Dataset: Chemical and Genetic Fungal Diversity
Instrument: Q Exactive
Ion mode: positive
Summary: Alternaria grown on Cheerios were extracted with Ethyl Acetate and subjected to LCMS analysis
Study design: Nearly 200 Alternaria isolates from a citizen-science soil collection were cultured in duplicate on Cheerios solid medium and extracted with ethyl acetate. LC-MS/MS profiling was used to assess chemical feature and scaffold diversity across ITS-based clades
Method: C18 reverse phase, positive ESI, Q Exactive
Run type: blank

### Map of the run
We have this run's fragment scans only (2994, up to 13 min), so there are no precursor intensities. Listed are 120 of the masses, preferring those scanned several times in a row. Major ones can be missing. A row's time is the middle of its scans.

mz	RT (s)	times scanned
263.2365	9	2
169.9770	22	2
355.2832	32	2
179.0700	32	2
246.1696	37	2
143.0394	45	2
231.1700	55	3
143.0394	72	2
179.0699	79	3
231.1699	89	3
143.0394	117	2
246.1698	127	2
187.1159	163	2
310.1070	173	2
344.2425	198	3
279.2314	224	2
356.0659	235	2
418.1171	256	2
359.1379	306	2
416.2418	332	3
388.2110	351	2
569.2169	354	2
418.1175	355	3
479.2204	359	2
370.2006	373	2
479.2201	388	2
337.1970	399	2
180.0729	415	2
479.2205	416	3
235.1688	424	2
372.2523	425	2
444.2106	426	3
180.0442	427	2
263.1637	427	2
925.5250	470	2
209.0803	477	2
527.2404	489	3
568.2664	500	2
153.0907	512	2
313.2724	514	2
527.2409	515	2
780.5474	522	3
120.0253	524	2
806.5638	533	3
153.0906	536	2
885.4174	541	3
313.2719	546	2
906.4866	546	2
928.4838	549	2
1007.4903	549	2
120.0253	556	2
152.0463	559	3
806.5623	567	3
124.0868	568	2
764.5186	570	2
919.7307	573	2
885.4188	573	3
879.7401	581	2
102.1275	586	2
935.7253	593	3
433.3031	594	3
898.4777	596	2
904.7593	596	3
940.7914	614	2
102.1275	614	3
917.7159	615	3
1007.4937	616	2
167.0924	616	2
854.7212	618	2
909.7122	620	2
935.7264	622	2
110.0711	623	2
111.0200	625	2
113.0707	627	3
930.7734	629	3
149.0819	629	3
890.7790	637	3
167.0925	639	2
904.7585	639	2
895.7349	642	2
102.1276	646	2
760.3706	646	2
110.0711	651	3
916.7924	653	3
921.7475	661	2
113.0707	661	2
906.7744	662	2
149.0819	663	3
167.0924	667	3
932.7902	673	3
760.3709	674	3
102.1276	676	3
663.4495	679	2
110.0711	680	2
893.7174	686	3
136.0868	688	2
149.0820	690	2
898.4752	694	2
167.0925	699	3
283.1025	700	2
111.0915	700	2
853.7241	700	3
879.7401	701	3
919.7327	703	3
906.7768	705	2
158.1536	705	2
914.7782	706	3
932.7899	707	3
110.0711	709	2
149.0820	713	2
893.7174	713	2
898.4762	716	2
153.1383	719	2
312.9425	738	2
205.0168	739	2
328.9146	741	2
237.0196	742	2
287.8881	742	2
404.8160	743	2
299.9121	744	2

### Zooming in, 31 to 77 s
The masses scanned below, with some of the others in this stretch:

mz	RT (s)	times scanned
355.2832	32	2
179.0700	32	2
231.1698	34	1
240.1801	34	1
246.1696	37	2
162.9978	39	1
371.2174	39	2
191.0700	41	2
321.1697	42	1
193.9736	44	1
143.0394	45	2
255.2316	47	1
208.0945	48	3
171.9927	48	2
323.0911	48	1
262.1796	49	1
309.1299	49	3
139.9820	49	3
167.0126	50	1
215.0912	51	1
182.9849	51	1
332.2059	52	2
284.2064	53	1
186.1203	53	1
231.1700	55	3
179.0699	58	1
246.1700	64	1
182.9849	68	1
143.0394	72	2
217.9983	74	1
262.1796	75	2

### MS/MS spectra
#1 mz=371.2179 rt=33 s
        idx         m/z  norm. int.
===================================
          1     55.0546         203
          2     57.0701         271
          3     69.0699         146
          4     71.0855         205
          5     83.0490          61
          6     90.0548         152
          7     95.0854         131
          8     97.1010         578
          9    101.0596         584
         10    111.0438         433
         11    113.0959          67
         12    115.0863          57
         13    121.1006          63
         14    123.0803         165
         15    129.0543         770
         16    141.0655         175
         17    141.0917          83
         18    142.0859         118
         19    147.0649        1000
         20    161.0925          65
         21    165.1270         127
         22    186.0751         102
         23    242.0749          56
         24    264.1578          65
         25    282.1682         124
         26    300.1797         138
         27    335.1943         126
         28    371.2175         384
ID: Best ion formula, uncertain: C18H31N2O6+. Another ion of the same compound would help confirm this. Estimated probability 0.57.
Peak formulas, by exact mass:
- 371.2175 C18H31N2O6+ (precursor)
- 300.1797 C15H26NO5+ loss of C3H5NO
- 186.0751 C8H12NO4+
- 165.1270 C11H17O+
- 161.0925 C6H13N2O3+
- 147.0649 C6H11O4+
- 142.0859 C7H12NO2+
- 141.0917 C8H13O2+
- 141.0655 C6H9N2O2+
- 129.0543 C6H9O3+
- 123.0803 C8H11O+
- 121.1006 C9H13+
- 115.0863 C5H11N2O+
- 113.0959 C7H13O+
- 111.0438 C6H7O2+
- 101.0596 C5H9O2+
- 97.1010 C7H13+
- 95.0854 C7H11+
- 90.0548 C3H8NO2+
- 83.0490 C5H7O+
- 71.0855 C5H11+
- 69.0699 C5H9+
- 57.0701 C4H9+
- 55.0546 C4H7+

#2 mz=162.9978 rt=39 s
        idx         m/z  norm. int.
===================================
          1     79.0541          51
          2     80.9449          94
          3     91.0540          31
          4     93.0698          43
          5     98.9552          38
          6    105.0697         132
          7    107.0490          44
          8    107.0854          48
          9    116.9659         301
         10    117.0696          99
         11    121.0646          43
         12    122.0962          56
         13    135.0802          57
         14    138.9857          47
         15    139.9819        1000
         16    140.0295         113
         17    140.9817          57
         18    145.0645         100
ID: Reads as inorganic or metal-containing ion. A better scan would help confirm this. Estimated probability 0.78.

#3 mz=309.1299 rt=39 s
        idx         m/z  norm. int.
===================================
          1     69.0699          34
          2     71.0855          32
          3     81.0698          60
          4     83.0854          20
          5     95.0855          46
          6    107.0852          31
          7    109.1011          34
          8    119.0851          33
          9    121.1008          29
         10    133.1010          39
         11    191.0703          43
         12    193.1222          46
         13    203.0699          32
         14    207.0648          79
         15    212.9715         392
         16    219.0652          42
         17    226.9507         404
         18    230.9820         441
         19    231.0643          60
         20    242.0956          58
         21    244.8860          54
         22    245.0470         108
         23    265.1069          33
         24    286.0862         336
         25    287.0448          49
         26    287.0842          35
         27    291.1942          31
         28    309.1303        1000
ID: The ion is C12H17N6O4+. A better scan would help confirm this. Much of the strong signal is not assigned to this ion.

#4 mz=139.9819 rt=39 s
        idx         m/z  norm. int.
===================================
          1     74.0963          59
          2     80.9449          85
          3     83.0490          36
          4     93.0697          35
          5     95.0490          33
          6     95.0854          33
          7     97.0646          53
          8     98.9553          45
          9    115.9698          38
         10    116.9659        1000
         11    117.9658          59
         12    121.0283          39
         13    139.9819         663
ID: Formula: undetermined. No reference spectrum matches.

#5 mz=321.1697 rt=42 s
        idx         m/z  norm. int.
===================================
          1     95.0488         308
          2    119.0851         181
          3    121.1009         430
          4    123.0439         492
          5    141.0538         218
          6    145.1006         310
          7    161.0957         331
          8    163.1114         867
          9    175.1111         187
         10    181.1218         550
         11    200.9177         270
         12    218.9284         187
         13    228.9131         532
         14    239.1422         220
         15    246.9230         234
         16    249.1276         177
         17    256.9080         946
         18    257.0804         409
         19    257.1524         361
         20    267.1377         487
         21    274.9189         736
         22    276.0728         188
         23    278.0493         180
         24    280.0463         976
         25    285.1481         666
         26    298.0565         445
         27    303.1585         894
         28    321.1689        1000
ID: Ion C18H25O5+, likely [M+H]+ of C18H24O5; structure open. Estimated probability 0.87.
Peak formulas, by exact mass:
- 321.1689 C18H25O5+ (precursor)
- 303.1585 C18H23O4+ loss of H2O
- 285.1481 C18H21O3+ loss of 2 H2O
- 267.1377 C18H19O2+ loss of 3 H2O
- 257.1524 C17H21O2+ loss of CH2O2 + H2O
- 249.1276 C18H17O+
- 239.1422 C17H19O+
- 181.1218 C11H17O2+
- 175.1111 C12H15O+
- 163.1114 C11H15O+
- 161.0957 C11H13O+
- 145.1006 C11H13+
- 141.0538 C7H9O3+
- 123.0439 C7H7O2+
- 121.1009 C9H13+
- 119.0851 C9H11+
- 95.0488 C6H7O+

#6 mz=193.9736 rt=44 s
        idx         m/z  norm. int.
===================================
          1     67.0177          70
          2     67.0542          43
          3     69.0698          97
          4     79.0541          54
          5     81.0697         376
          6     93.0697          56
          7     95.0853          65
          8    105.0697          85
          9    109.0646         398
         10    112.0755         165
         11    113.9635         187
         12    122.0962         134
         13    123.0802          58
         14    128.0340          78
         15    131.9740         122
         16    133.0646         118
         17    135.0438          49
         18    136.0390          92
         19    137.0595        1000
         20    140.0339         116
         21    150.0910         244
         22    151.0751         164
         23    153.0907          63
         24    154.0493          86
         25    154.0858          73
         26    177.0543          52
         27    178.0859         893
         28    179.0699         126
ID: Formula: undetermined. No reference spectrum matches.

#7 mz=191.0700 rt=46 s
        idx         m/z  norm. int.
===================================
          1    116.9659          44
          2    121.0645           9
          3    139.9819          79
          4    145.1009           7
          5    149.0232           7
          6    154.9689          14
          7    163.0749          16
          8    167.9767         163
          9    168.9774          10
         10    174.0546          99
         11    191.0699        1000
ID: Best ion formula, uncertain: C11H11O3+. A better scan would help confirm this.

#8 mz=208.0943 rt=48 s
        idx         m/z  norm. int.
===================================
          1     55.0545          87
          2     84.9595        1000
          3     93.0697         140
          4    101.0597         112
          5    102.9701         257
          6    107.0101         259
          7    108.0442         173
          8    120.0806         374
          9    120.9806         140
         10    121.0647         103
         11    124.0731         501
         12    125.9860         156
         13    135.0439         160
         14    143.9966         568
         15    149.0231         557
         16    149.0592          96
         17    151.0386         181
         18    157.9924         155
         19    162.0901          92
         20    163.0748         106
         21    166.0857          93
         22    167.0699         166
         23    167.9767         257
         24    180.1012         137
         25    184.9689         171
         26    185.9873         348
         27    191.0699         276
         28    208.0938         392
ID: Best ion formula, uncertain: C9H15NNaO3+. Another ion of the same compound would help confirm this.

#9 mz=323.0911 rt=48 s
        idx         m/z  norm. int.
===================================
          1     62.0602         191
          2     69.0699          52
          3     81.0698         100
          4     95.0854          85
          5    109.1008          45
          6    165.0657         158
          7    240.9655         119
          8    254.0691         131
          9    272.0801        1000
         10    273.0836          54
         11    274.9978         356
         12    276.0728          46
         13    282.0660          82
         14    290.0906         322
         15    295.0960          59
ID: Fragments with one fitting formula: 95.0854 C7H11+, 81.0698 C6H9+, 69.0699 C5H9+, 62.0602 C2H8NO+. Formula: undetermined. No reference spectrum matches.

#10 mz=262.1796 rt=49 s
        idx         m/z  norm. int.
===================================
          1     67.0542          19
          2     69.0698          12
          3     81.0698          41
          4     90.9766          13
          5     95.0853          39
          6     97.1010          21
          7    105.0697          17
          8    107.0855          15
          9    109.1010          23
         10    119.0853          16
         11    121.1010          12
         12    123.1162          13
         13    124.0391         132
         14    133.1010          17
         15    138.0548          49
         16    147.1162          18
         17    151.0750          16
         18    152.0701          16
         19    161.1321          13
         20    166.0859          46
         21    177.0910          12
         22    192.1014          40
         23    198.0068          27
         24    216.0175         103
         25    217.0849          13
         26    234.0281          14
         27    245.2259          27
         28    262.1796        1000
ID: Best ion formula, uncertain: C16H24NO2+. Estimated probability 0.81.
Peak formulas, by exact mass:
- 262.1796 C16H24NO2+ (precursor)
- 192.1014 C11H14NO2+ loss of C5H10
- 177.0910 C11H13O2+ loss of C5H11N
- 166.0859 C9H12NO2+ loss of C7H12
- 161.1321 C12H17+
- 152.0701 C8H10NO2+
- 151.0750 C9H11O2+
- 147.1162 C11H15+
- 138.0548 C7H8NO2+
- 133.1010 C10H13+
- 124.0391 C6H6NO2+
- 123.1162 C9H15+
- 121.1010 C9H13+
- 119.0853 C9H11+
- 109.1010 C8H13+
- 107.0855 C8H11+
- 105.0697 C8H9+
- 97.1010 C7H13+
- 95.0853 C7H11+
- 81.0698 C6H9+
- 69.0698 C5H9+
- 67.0542 C5H7+

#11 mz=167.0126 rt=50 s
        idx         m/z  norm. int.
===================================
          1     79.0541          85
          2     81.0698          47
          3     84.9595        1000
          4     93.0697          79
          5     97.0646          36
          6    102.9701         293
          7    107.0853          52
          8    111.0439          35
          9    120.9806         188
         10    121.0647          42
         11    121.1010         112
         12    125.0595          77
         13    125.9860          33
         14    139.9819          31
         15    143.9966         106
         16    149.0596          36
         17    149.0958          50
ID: Likely calcium adduct ion: CaC5H7N2O2+. A better scan would help confirm this. Estimated probability 0.87.

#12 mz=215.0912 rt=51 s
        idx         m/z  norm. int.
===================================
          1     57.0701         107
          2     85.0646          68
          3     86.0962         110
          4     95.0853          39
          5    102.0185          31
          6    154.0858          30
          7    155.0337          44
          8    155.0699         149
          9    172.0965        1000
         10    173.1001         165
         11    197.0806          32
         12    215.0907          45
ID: Precursor loses C2H4O2 to 155.0699. Fragments with one fitting formula: 155.0699 C8H11O3+, 85.0646 C5H9O+, 57.0701 C4H9+. Formula: undetermined. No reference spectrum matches.

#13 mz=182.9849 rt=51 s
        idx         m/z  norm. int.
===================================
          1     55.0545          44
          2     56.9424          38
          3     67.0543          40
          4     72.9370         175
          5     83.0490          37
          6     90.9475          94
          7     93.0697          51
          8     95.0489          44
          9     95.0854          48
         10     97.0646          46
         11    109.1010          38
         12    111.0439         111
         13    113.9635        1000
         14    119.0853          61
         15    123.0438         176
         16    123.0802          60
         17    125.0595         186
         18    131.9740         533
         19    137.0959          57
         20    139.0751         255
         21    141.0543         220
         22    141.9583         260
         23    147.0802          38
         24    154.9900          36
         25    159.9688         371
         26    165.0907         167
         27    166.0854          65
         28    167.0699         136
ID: Likely iron adduct ion: FeC5H7N2O2+. A better scan would help confirm this. Estimated probability 0.92.

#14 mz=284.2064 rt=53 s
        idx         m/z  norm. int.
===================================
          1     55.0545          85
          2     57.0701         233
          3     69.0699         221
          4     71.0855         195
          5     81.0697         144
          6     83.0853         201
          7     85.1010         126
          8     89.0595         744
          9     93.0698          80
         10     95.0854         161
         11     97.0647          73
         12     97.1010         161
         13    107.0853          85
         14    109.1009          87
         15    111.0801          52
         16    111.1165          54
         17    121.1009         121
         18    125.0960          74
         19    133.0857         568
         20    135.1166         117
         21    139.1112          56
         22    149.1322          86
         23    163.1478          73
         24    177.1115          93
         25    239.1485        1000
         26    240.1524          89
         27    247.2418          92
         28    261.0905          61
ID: Ion C12H30NO6+, likely [M+NH4]+ of C12H26O6; structure open. Estimated probability 0.86.
Candidates for C12H26O6 [M+NH4]+, with the chance of each:
- 3,6,9,12,15-Pentaoxaheptadecan-1-ol, CCOCCOCCOCCOCCOCCO, p=11%
- other, p=89%
Peak formulas, by exact mass:
- 239.1485 C10H23O6+ loss of C2H7N
- 149.1322 C11H17+
- 139.1112 C9H15O+
- 135.1166 C10H15+
- 133.0857 C6H13O3+
- 125.0960 C8H13O+
- 121.1009 C9H13+
- 111.1165 C8H15+
- 111.0801 C7H11O+
- 109.1009 C8H13+
- 107.0853 C8H11+
- 97.1010 C7H13+
- 97.0647 C6H9O+
- 95.0854 C7H11+
- 93.0698 C7H9+
- 89.0595 C4H9O2+
- 85.1010 C6H13+
- 83.0853 C6H11+
- 81.0697 C6H9+
- 71.0855 C5H11+
- 69.0699 C5H9+
- 57.0701 C4H9+
- 55.0545 C4H7+

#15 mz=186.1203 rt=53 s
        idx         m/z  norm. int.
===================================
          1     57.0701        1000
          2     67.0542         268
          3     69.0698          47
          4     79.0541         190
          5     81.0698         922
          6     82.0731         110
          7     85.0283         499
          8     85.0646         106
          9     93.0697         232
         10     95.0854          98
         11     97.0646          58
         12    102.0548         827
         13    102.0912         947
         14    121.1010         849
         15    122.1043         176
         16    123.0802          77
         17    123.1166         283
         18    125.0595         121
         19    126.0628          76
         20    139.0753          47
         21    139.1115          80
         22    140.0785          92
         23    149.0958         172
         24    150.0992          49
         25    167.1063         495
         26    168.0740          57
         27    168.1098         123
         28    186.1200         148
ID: Ion C10H17O3+, likely [M+H]+ of C10H16O3; structure open. The selected precursor is its M+1 isotope peak. Estimated probability 0.90.

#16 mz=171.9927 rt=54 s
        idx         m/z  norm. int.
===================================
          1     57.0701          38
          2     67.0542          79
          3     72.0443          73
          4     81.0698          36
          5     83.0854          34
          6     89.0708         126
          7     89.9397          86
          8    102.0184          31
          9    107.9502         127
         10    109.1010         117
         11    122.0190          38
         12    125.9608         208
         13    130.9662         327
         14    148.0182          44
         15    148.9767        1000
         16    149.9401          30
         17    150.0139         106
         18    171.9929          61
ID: Reads as inorganic or metal-containing ion. Estimated probability 0.80.

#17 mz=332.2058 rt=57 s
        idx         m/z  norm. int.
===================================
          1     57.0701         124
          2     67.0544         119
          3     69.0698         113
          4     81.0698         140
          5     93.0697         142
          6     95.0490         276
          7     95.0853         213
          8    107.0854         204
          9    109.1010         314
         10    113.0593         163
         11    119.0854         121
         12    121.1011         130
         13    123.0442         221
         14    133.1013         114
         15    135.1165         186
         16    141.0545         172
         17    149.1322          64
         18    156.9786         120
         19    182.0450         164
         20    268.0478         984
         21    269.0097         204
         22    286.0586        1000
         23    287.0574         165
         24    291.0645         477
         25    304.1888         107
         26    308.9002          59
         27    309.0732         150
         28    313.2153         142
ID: The ion is C16H30NO6+. A better scan would help confirm this.

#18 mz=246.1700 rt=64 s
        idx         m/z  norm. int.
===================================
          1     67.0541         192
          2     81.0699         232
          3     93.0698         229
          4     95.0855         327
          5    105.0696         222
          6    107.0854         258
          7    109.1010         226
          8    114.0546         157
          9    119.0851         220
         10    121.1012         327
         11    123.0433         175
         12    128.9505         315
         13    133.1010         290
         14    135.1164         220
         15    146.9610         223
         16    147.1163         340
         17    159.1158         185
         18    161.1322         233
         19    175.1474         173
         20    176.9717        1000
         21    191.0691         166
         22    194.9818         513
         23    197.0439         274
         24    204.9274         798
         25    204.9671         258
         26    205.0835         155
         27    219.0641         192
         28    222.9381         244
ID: The ion is C12H24NO4+. A better scan would help confirm this.

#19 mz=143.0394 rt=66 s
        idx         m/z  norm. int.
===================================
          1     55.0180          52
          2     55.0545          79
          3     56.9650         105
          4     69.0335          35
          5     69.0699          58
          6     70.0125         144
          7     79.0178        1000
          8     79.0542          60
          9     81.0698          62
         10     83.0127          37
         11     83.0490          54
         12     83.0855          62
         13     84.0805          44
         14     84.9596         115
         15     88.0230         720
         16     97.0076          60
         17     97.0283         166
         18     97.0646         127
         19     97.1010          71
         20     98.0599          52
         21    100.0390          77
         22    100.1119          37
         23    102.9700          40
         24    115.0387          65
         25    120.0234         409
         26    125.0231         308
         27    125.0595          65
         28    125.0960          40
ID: Fragments with one fitting formula: 98.0599 C5H8NO+, 97.0646 C6H9O+, 83.0490 C5H7O+, 81.0698 C6H9+, 79.0542 C6H7+, 69.0699 C5H9+. Formula: undetermined. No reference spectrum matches.

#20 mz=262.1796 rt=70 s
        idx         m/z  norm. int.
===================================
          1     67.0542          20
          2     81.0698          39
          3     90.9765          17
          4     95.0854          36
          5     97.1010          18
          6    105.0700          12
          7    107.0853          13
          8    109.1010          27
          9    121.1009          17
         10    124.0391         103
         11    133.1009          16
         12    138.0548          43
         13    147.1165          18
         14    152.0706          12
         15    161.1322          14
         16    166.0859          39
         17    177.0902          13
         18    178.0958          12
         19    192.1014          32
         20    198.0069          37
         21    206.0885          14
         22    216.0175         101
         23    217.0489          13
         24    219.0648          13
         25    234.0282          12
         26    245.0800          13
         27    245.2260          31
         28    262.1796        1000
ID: Best ion formula, uncertain: C16H24NO2+. Estimated probability 0.81.
Peak formulas, by exact mass:
- 262.1796 C16H24NO2+ (precursor)
- 192.1014 C11H14NO2+ loss of C5H10
- 177.0902 C11H13O2+ loss of C5H11N
- 166.0859 C9H12NO2+ loss of C7H12
- 161.1322 C12H17+
- 152.0706 C8H10NO2+
- 147.1165 C11H15+
- 138.0548 C7H8NO2+
- 133.1009 C10H13+
- 124.0391 C6H6NO2+
- 121.1009 C9H13+
- 109.1010 C8H13+
- 107.0853 C8H11+
- 105.0700 C8H9+
- 97.1010 C7H13+
- 95.0854 C7H11+
- 81.0698 C6H9+
- 67.0542 C5H7+

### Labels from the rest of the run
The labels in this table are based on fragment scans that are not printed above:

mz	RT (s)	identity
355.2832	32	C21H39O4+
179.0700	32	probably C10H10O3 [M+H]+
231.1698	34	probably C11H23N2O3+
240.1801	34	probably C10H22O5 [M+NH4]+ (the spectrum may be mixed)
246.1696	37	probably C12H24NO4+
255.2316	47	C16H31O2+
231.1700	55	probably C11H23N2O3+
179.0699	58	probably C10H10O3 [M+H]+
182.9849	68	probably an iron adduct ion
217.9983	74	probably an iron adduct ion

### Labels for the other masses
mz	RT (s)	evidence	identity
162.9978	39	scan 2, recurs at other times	probably an inorganic or metal-containing ion (perhaps background, or a peak's tail)
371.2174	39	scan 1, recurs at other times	tentatively C18H31N2O6+ (perhaps background, or a peak's tail)
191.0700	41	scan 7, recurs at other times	tentatively C11H11O3+ (perhaps background, or a peak's tail)
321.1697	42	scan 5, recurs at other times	probably C18H24O5 [M+H]+ (perhaps background, or a peak's tail)
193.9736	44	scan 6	unassigned
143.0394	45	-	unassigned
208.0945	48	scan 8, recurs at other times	tentatively C9H15NNaO3+ (perhaps background, or a peak's tail)
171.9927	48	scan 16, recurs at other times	probably an inorganic or metal-containing ion (perhaps background, or a peak's tail)
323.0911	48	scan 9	unassigned
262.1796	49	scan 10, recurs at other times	tentatively C16H24NO2+ (perhaps background, or a peak's tail)
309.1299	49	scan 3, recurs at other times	probably C12H17N6O4+ (the spectrum may be mixed) (perhaps background, or a peak's tail)
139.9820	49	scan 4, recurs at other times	unassigned (perhaps background, or a peak's tail)
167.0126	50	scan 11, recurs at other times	probably a calcium adduct ion (perhaps background, or a peak's tail)
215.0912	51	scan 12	unassigned
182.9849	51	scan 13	probably an iron adduct ion
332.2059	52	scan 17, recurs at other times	probably C16H30NO6+ (perhaps background, or a peak's tail)
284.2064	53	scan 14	probably C12H26O6 [M+NH4]+
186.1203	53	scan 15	perhaps an isotope peak of C10H17O3+
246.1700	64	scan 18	probably C12H24NO4+
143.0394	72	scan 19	unassigned
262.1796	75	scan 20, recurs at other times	tentatively C16H24NO2+ (perhaps background, or a peak's tail)